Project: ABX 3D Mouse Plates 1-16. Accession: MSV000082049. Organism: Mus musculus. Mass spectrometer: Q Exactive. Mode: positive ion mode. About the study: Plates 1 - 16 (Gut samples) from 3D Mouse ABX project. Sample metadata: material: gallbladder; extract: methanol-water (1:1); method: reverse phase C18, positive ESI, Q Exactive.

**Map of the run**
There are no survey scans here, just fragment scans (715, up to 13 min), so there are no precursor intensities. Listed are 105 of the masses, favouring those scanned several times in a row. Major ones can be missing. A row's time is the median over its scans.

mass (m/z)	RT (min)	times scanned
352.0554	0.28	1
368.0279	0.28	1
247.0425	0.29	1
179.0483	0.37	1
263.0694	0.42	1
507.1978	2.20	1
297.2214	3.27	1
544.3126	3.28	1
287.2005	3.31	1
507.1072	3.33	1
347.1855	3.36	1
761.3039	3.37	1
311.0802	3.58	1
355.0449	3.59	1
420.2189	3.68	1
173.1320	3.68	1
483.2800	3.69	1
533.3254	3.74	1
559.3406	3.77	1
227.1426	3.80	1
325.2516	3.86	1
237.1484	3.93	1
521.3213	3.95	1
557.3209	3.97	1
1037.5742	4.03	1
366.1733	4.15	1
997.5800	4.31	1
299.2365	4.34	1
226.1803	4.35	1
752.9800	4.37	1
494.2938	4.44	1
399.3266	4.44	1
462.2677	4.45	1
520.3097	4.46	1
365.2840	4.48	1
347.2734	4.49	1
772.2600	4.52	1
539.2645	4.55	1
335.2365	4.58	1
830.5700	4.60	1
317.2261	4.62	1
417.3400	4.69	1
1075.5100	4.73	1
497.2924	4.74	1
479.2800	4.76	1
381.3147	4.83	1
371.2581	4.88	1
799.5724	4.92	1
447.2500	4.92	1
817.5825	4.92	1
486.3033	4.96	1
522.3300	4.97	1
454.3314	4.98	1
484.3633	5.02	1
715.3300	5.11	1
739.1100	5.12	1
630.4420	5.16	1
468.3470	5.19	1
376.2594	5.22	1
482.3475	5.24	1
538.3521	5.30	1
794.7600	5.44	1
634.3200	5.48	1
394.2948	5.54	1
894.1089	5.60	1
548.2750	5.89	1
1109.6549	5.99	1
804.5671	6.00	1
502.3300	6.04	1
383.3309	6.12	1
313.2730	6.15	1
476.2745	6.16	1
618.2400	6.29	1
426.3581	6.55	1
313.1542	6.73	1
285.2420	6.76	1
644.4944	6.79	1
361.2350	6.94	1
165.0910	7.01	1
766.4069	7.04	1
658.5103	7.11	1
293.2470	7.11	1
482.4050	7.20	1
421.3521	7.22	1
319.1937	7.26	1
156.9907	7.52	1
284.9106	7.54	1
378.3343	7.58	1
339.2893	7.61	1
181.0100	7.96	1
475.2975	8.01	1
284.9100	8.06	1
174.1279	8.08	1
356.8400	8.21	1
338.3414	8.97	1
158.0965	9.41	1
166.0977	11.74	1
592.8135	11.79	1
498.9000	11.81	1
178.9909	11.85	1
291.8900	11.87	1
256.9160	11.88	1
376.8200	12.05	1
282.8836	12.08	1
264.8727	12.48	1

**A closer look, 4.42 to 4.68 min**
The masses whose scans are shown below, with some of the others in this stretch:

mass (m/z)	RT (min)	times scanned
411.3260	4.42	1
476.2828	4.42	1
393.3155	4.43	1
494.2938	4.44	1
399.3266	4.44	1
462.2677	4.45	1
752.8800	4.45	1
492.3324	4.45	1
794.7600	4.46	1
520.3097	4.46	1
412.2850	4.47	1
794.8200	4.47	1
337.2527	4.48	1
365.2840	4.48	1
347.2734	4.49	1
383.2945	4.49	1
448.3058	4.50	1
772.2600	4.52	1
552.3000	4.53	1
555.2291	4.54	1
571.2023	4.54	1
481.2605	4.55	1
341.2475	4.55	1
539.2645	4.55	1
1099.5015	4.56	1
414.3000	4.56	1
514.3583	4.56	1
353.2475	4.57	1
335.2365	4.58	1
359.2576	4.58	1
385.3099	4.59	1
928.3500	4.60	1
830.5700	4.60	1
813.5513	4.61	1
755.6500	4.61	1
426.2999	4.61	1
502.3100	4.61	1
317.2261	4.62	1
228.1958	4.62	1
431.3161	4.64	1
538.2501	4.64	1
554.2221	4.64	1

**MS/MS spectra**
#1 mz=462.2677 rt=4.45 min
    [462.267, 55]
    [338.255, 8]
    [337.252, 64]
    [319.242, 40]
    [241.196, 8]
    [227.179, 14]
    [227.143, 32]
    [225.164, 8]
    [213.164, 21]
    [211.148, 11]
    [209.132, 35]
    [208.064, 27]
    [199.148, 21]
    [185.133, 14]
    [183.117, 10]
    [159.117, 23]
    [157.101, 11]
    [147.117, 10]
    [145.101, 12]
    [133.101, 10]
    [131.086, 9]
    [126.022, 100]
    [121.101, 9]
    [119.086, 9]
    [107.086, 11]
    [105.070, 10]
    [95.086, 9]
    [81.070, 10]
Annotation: Best ion formula, uncertain: C26H40NO4S+. Estimated probability 0.64.
Peak formulas, by exact mass: m/z 81.070 C6H9+ | m/z 95.086 C7H11+ | m/z 105.070 C8H9+ | m/z 107.086 C8H11+ | m/z 119.086 C9H11+ | m/z 121.101 C9H13+ | m/z 126.022 C2H8NO3S+ | m/z 131.086 C10H11+ | m/z 133.101 C10H13+ | m/z 145.101 C11H13+ | m/z 147.117 C11H15+ | m/z 157.101 C12H13+ | m/z 159.117 C12H15+ | m/z 183.117 C14H15+ | m/z 185.133 C14H17+ | m/z 199.148 C15H19+ | m/z 208.064 C7H14NO4S+ | m/z 209.132 C16H17+ | m/z 211.148 C16H19+ | m/z 213.164 C16H21+ | m/z 225.164 C17H21+ | m/z 227.143 C16H19O+ | m/z 241.196 C18H25+ | m/z 319.242 C24H31+ | m/z 337.252 C24H33O+ | m/z 462.267 C26H40NO4S+ precursor

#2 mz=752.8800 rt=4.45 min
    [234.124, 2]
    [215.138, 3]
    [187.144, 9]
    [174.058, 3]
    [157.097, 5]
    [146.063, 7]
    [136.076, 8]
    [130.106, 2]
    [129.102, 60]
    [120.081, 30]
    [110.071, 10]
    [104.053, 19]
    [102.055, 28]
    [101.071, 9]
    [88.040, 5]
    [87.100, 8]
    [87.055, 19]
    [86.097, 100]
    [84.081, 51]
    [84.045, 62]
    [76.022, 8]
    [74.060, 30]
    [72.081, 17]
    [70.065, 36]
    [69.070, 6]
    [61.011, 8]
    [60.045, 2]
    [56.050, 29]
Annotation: Fragments with one fitting formula: 157.097 C7H13N2O2+, 136.076 C8H10NO+, 129.102 C6H13N2O+, 120.081 C8H10N+, 110.071 C5H8N3+, 102.055 C4H8NO2+, 101.071 C4H9N2O+, 88.040 C3H6NO2+, 87.055 C3H7N2O+, 86.097 C5H12N+, 84.081 C5H10N+, 84.045 C4H6NO+, 74.060 C3H8NO+, 72.081 C4H10N+, 70.065 C4H8N+, 69.070 C5H9+, 56.050 C3H6N+. Often a marker: 120.081 (phenylalanine immonium), 86.097 (leucine or isoleucine immonium), 84.081 (lysine or pipecolate immonium); isomers are possible.

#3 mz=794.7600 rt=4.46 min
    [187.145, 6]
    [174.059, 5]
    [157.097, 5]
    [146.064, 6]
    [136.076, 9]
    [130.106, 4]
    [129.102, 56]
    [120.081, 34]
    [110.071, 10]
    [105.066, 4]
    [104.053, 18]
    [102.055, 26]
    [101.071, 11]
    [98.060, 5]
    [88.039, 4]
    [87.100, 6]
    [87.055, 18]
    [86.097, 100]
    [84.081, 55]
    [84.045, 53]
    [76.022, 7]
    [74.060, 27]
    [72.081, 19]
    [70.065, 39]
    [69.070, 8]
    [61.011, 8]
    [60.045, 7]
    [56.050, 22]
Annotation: Fragments with one fitting formula: 157.097 C7H13N2O2+, 136.076 C8H10NO+, 129.102 C6H13N2O+, 120.081 C8H10N+, 110.071 C5H8N3+, 102.055 C4H8NO2+, 101.071 C4H9N2O+, 87.055 C3H7N2O+, 86.097 C5H12N+, 84.081 C5H10N+, 84.045 C4H6NO+, 74.060 C3H8NO+, 72.081 C4H10N+, 70.065 C4H8N+, 69.070 C5H9+, 60.045 C2H6NO+, 56.050 C3H6N+. Often a marker: 120.081 (phenylalanine immonium), 86.097 (leucine or isoleucine immonium), 84.081 (lysine or pipecolate immonium); isomers are possible.

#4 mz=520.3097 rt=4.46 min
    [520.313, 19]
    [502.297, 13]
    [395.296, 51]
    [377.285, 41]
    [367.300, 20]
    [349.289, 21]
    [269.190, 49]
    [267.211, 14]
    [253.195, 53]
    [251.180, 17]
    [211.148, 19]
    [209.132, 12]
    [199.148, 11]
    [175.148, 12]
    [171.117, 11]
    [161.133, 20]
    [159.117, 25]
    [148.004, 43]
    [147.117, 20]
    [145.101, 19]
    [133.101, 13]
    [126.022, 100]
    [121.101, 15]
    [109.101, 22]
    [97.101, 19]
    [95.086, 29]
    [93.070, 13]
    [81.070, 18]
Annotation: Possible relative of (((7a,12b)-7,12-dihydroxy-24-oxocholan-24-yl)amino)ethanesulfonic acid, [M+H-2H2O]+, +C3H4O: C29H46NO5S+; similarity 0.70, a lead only. Candidate ion formulas, none certain: C29H46NO5S+, score 0.69. Under C29H46NO5S+: fragment formulas: 395.296 C27H39O2+, 377.285 C27H37O+, 367.300 C26H39O+, 349.289 C26H37+, 269.190 C19H25O+, 267.211 C20H27+, 253.195 C19H25+, 251.180 C19H23+, 211.148 C16H19+, 209.132 C16H17+, 199.148 C15H19+, 175.148 C13H19+, 171.117 C13H15+, 161.133 C12H17+, 159.117 C12H15+, 147.117 C11H15+, 145.101 C11H13+, 133.101 C10H13+, 126.022 C2H8NO3S+, 121.101 C9H13+, 109.101 C8H13+, 97.101 C7H13+, 95.086 C7H11+, 93.070 C7H9+, 81.070 C6H9+.

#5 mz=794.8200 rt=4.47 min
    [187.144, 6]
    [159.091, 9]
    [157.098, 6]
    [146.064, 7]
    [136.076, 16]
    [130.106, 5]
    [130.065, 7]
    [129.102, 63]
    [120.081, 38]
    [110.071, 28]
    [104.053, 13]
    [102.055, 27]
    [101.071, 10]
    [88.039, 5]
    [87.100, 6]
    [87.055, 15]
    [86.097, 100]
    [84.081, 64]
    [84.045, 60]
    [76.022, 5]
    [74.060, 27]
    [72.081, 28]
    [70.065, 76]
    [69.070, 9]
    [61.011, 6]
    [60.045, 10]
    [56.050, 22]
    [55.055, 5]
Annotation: Fragments with one fitting formula: 159.091 C10H11N2+, 157.098 C7H13N2O2+, 136.076 C8H10NO+, 130.065 C9H8N+, 129.102 C6H13N2O+, 120.081 C8H10N+, 110.071 C5H8N3+, 102.055 C4H8NO2+, 101.071 C4H9N2O+, 88.039 C3H6NO2+, 87.055 C3H7N2O+, 86.097 C5H12N+, 84.081 C5H10N+, 84.045 C4H6NO+, 74.060 C3H8NO+, 72.081 C4H10N+, 70.065 C4H8N+, 69.070 C5H9+, 60.045 C2H6NO+, 56.050 C3H6N+. Often a marker: 136.076 (tyrosine immonium), 120.081 (phenylalanine immonium), 110.071 (histidine immonium); isomers are possible.

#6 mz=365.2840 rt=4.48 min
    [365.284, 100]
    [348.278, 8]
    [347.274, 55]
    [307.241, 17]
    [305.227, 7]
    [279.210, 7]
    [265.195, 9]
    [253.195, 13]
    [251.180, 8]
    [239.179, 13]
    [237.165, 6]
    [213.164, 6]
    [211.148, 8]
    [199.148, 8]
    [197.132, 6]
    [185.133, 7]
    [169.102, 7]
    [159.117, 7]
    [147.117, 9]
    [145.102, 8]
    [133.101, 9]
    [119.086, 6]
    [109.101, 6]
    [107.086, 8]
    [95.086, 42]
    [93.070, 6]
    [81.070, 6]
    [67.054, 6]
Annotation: Best ion formula, uncertain: C26H37O+. This scan alone may not settle the call. Estimated probability 0.86.
Peak formulas, by exact mass: m/z 67.054 C5H7+ | m/z 81.070 C6H9+ | m/z 93.070 C7H9+ | m/z 95.086 C7H11+ | m/z 107.086 C8H11+ | m/z 109.101 C8H13+ | m/z 119.086 C9H11+ | m/z 133.101 C10H13+ | m/z 145.102 C11H13+ | m/z 147.117 C11H15+ | m/z 159.117 C12H15+ | m/z 169.102 C13H13+ | m/z 185.133 C14H17+ | m/z 197.132 C15H17+ | m/z 199.148 C15H19+ | m/z 211.148 C16H19+ | m/z 213.164 C16H21+ | m/z 237.165 C18H21+ | m/z 239.179 C18H23+ | m/z 251.180 C19H23+ | m/z 253.195 C19H25+ | m/z 265.195 C20H25+ | m/z 279.210 C21H27+ (C5H10O lost) | m/z 305.227 C23H29+ (C3H8O lost) | m/z 347.274 C26H35+ (H2O lost) | m/z 365.284 C26H37O+ precursor

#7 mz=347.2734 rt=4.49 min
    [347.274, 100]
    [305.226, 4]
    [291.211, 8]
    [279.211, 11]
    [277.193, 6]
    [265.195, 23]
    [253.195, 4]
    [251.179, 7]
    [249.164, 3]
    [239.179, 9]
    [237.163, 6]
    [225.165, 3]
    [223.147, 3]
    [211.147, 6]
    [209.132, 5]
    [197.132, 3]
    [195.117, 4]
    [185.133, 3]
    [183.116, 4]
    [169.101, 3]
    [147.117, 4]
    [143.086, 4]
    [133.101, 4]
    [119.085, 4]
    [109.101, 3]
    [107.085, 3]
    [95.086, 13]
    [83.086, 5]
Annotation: Best ion formula, uncertain: C26H35+. This scan alone may not settle the call. Estimated probability 0.72.
Peak formulas, by exact mass: m/z 83.086 C6H11+ | m/z 95.086 C7H11+ | m/z 107.085 C8H11+ | m/z 109.101 C8H13+ | m/z 119.085 C9H11+ | m/z 133.101 C10H13+ | m/z 143.086 C11H11+ | m/z 147.117 C11H15+ | m/z 169.101 C13H13+ | m/z 183.116 C14H15+ | m/z 185.133 C14H17+ | m/z 195.117 C15H15+ | m/z 197.132 C15H17+ | m/z 225.165 C17H21+ | m/z 237.163 C18H21+ | m/z 239.179 C18H23+ | m/z 249.164 C19H21+ (C7H14 lost) | m/z 251.179 C19H23+ (C7H12 lost) | m/z 253.195 C19H25+ (C7H10 lost) | m/z 265.195 C20H25+ (C6H10 lost) | m/z 279.211 C21H27+ (C5H8 lost) | m/z 291.211 C22H27+ (C4H8 lost) | m/z 305.226 C23H29+ (C3H6 lost) | m/z 347.274 C26H35+ precursor

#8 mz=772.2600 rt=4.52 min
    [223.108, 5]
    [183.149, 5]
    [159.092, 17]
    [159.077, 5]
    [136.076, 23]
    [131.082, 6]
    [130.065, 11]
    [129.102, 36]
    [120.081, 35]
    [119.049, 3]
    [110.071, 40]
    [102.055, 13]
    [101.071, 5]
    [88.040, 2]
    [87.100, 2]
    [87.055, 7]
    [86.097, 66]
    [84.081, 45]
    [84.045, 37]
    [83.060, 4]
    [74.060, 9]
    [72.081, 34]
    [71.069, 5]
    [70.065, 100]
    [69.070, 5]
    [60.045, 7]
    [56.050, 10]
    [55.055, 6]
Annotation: Fragments with one fitting formula: 159.092 C10H11N2+, 159.077 C6H11N2O3+, 136.076 C8H10NO+, 131.082 C5H11N2O2+, 130.065 C9H8N+, 129.102 C6H13N2O+, 120.081 C8H10N+, 110.071 C5H8N3+, 102.055 C4H8NO2+, 87.055 C3H7N2O+, 86.097 C5H12N+, 84.081 C5H10N+, 84.045 C4H6NO+, 74.060 C3H8NO+, 72.081 C4H10N+, 70.065 C4H8N+, 60.045 C2H6NO+, 56.050 C3H6N+, 55.055 C4H7+. Often a marker: 159.092 (tryptophan immonium), 136.076 (tyrosine immonium), 120.081 (phenylalanine immonium); isomers are possible.

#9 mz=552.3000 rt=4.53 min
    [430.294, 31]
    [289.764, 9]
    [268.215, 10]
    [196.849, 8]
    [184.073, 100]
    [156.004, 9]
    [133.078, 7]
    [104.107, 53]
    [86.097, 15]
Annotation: Fragments with one fitting formula: 104.107 C5H14NO+, 86.097 C5H12N+. Often a marker: 104.107 (choline); isomers are possible.

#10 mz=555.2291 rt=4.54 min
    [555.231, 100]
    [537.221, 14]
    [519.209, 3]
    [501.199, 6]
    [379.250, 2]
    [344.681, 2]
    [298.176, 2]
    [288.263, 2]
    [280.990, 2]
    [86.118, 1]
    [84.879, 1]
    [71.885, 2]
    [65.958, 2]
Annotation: Candidate ion formulas, none certain: C24H35N4O11+, score 0.45. Precursor loses 2 H2O to 519.209, 3 H2O to 501.199.

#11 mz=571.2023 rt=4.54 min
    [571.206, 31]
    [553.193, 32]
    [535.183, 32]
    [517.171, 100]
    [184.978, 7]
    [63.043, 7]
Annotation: Best ion formula, uncertain: C26H35O14+. Estimated probability 0.84.
Peak formulas, by exact mass: m/z 517.171 C26H29O11+ (3 H2O lost) | m/z 535.183 C26H31O12+ (2 H2O lost) | m/z 553.193 C26H33O13+ (H2O lost) | m/z 571.206 C26H35O14+ precursor

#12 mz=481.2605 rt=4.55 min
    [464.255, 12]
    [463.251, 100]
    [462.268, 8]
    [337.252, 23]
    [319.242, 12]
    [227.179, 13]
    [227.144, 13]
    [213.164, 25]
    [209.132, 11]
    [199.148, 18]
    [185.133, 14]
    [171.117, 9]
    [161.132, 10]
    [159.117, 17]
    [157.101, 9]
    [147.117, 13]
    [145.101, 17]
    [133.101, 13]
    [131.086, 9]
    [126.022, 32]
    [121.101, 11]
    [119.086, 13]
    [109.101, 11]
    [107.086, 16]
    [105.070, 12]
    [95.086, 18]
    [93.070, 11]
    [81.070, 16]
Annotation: Candidate ion formulas, none certain: C25H38N4NaO2S+, score 0.19. Precursor loses H2O to 463.251. Fragments with one fitting formula: 171.117 C13H15+, 161.132 C12H17+, 159.117 C12H15+, 157.101 C12H13+, 147.117 C11H15+, 145.101 C11H13+, 133.101 C10H13+, 131.086 C10H11+, 121.101 C9H13+, 119.086 C9H11+, 109.101 C8H13+, 107.086 C8H11+, 105.070 C8H9+, 95.086 C7H11+, 93.070 C7H9+, 81.070 C6H9+.

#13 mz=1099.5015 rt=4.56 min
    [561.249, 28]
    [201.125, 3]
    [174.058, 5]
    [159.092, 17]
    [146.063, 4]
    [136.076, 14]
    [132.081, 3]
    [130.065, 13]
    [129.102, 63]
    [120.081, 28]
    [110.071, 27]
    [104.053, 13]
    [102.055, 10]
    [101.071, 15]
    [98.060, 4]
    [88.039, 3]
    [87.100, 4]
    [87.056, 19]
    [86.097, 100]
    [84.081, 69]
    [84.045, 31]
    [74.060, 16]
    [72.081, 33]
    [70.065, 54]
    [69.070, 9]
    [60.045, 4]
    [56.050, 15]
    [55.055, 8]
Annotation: Fragments with one fitting formula: 159.092 C10H11N2+, 136.076 C8H10NO+, 130.065 C9H8N+, 129.102 C6H13N2O+, 120.081 C8H10N+, 110.071 C5H8N3+, 102.055 C4H8NO2+, 101.071 C4H9N2O+, 87.056 C3H7N2O+, 86.097 C5H12N+, 84.081 C5H10N+, 84.045 C4H6NO+, 74.060 C3H8NO+, 72.081 C4H10N+, 70.065 C4H8N+, 69.070 C5H9+, 56.050 C3H6N+, 55.055 C4H7+. Often a marker: 159.092 (tryptophan immonium), 120.081 (phenylalanine immonium), 110.071 (histidine immonium); isomers are possible.

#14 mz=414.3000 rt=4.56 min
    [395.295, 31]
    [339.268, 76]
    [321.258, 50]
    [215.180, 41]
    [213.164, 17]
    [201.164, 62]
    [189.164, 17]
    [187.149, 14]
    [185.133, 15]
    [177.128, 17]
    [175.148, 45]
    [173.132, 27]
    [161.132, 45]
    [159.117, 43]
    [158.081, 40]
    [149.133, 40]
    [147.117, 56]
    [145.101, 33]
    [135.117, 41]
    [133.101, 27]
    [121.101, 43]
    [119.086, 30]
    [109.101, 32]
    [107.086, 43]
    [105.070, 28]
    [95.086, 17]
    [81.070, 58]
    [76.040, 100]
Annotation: Putatively Glycoursodeoxycholic acid (C26H43NO5, [M+H-2H2O]+): CC(CCC(=O)NCC(=O)O)C1CCC2C3C(O)CC4CC(O)CCC4(C)C3CCC12C. Belongs to Lipids and lipid-like molecules / Steroids and steroid derivatives.
Peak formulas, by exact mass: m/z 76.040 C2H6NO2+ | m/z 81.070 C6H9+ | m/z 95.086 C7H11+ | m/z 105.070 C8H9+ | m/z 107.086 C8H11+ | m/z 109.101 C8H13+ | m/z 119.086 C9H11+ | m/z 121.101 C9H13+ | m/z 133.101 C10H13+ | m/z 135.117 C10H15+ | m/z 145.101 C11H13+ | m/z 147.117 C11H15+ | m/z 149.133 C11H17+ | m/z 158.081 C7H12NO3+ (*C(C)CCC(=O)NCC(=O)O) | m/z 159.117 C12H15+ | m/z 161.132 C12H17+ | m/z 173.132 C13H17+ | m/z 175.148 C13H19+ | m/z 177.128 C12H17O+ | m/z 185.133 C14H17+ | m/z 187.149 C14H19+ | m/z 189.164 C14H21+ | m/z 201.164 C15H21+ | m/z 213.164 C16H21+ | m/z 215.180 C16H23+ | m/z 321.258 C24H33+ (C2H7NO3 lost) | m/z 339.268 C24H35O+ (C2H5NO2 lost)

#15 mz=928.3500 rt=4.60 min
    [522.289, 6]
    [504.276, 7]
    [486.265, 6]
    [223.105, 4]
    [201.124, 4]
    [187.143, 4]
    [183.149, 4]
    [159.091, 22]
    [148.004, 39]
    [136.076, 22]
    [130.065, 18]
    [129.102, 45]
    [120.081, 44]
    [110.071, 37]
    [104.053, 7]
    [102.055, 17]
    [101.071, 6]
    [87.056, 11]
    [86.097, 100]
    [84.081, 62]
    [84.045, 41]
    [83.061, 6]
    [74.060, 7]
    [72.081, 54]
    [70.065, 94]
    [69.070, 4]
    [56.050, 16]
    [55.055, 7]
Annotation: Fragments with one fitting formula: 159.091 C10H11N2+, 136.076 C8H10NO+, 130.065 C9H8N+, 129.102 C6H13N2O+, 120.081 C8H10N+, 110.071 C5H8N3+, 102.055 C4H8NO2+, 101.071 C4H9N2O+, 87.056 C3H7N2O+, 86.097 C5H12N+, 84.081 C5H10N+, 84.045 C4H6NO+, 83.061 C4H7N2+, 74.060 C3H8NO+, 72.081 C4H10N+, 70.065 C4H8N+, 56.050 C3H6N+, 55.055 C4H7+. Often a marker: 159.091 (tryptophan immonium), 136.076 (tyrosine immonium), 130.065 (indole methylene); isomers are possible.

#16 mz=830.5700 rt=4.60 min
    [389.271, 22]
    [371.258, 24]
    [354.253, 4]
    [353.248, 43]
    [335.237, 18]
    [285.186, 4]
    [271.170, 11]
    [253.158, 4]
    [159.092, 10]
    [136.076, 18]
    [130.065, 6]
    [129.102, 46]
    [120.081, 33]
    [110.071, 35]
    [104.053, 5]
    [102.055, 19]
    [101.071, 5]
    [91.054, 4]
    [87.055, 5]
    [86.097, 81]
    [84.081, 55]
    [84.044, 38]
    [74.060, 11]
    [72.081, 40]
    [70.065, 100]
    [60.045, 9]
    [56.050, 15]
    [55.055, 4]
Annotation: Fragments with one fitting formula: 159.092 C10H11N2+, 136.076 C8H10NO+, 130.065 C9H8N+, 129.102 C6H13N2O+, 120.081 C8H10N+, 110.071 C5H8N3+, 102.055 C4H8NO2+, 101.071 C4H9N2O+, 87.055 C3H7N2O+, 86.097 C5H12N+, 84.081 C5H10N+, 84.044 C4H6NO+, 74.060 C3H8NO+, 72.081 C4H10N+, 70.065 C4H8N+, 60.045 C2H6NO+, 56.050 C3H6N+. Often a marker: 136.076 (tyrosine immonium), 120.081 (phenylalanine immonium), 110.071 (histidine immonium); isomers are possible.

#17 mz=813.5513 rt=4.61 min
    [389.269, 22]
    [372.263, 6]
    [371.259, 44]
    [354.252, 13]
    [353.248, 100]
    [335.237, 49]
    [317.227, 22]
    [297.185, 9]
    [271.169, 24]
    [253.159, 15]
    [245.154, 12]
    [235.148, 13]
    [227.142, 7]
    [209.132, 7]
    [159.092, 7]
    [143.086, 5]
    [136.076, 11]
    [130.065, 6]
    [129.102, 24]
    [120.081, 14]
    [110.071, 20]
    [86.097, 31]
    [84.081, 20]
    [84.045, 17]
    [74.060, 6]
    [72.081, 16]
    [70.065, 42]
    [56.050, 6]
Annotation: Fragments with one fitting formula: 159.092 C10H11N2+, 143.086 C11H11+, 136.076 C8H10NO+, 130.065 C9H8N+, 129.102 C6H13N2O+, 120.081 C8H10N+, 110.071 C5H8N3+, 86.097 C5H12N+, 84.081 C5H10N+, 84.045 C4H6NO+, 74.060 C3H8NO+, 72.081 C4H10N+, 70.065 C4H8N+, 56.050 C3H6N+. Often a marker: 110.071 (histidine immonium), 86.097 (leucine or isoleucine immonium), 84.081 (lysine or pipecolate immonium); isomers are possible.

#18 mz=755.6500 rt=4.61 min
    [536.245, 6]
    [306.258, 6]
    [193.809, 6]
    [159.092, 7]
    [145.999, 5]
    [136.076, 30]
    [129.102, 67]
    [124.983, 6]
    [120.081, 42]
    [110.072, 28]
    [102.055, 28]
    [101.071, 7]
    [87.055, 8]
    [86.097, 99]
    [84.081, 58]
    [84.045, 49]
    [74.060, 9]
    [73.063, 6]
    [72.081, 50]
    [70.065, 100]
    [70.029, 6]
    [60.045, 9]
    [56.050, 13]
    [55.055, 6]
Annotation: Candidate ion formulas, none certain: C44H87N2O7+, score 0.54. Under C44H87N2O7+: assigned ions: 159.092 C10H11N2+, 136.076 C8H10NO+, 129.102 C6H13N2O+, 120.081 C8H10N+, 102.055 C4H8NO2+, 101.071 C4H9N2O+, 87.055 C3H7N2O+, 86.097 C5H12N+, 84.081 C5H10N+, 84.045 C4H6NO+, 74.060 C3H8NO+, 72.081 C4H10N+, 70.065 C4H8N+, 70.029 C3H4NO+, 60.045 C2H6NO+, 56.050 C3H6N+, 55.055 C4H7+.

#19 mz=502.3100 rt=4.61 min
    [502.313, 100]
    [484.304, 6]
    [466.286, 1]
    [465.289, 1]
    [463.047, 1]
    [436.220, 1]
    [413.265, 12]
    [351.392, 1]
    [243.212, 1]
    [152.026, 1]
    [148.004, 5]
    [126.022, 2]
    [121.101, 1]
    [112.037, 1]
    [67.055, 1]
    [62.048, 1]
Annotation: Fragments with one fitting formula: 121.101 C9H13+, 67.055 C5H7+.

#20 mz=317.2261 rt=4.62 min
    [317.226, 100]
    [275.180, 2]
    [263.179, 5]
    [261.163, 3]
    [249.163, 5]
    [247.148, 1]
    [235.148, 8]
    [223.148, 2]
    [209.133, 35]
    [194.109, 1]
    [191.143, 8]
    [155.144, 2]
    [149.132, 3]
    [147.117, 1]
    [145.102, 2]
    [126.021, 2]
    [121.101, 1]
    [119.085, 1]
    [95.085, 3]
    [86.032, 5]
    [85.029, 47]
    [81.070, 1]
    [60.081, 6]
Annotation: Best ion formula, uncertain: C24H29+. Possibly formed in the source.

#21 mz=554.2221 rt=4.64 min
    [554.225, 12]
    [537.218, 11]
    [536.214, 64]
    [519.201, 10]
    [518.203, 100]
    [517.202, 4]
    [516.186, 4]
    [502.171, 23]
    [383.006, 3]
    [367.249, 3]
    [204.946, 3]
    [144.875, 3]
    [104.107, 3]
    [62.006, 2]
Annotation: Candidate ion formulas, none certain: C26H36NO12+, score 0.88. Top candidate: [M+H]+ of C26H35NO12. Under C26H36NO12+: peaks explained: 536.214 C26H34NO11+, 518.203 C26H32NO10+, 502.171 C25H28NO10+. Precursor loses 2 H2O to 518.203.

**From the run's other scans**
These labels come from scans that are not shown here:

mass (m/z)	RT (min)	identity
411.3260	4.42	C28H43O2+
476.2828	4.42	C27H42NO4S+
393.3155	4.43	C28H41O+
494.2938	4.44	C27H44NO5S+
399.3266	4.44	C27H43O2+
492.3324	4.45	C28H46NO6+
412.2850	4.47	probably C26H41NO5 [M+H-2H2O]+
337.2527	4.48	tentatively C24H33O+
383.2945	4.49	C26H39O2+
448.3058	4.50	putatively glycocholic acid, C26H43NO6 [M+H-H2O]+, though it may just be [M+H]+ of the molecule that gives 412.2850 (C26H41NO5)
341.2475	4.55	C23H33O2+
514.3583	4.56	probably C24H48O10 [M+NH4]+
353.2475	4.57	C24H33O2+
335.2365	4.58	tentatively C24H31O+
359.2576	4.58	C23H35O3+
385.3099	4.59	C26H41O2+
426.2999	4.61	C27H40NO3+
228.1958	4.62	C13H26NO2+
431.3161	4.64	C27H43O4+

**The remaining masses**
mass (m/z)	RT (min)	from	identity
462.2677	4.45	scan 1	tentatively C26H40NO4S+
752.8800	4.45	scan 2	no label
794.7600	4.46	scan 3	no label
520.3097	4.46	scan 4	no label
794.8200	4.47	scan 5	no label
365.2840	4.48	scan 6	tentatively C26H37O+
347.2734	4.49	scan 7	tentatively C26H35+
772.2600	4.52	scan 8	no label
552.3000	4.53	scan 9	no label
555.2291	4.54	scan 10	no label
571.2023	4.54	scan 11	tentatively C26H35O14+
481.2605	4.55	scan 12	no label
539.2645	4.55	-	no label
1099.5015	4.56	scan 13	no label
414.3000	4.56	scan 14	putatively Glycoursodeoxycholic acid, C26H43NO5 [M+H-2H2O]+
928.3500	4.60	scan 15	no label
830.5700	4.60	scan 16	no label
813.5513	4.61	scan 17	no label
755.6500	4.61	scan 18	no label
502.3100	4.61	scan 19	no label
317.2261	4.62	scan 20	tentatively C24H29+
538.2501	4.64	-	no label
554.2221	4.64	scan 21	no label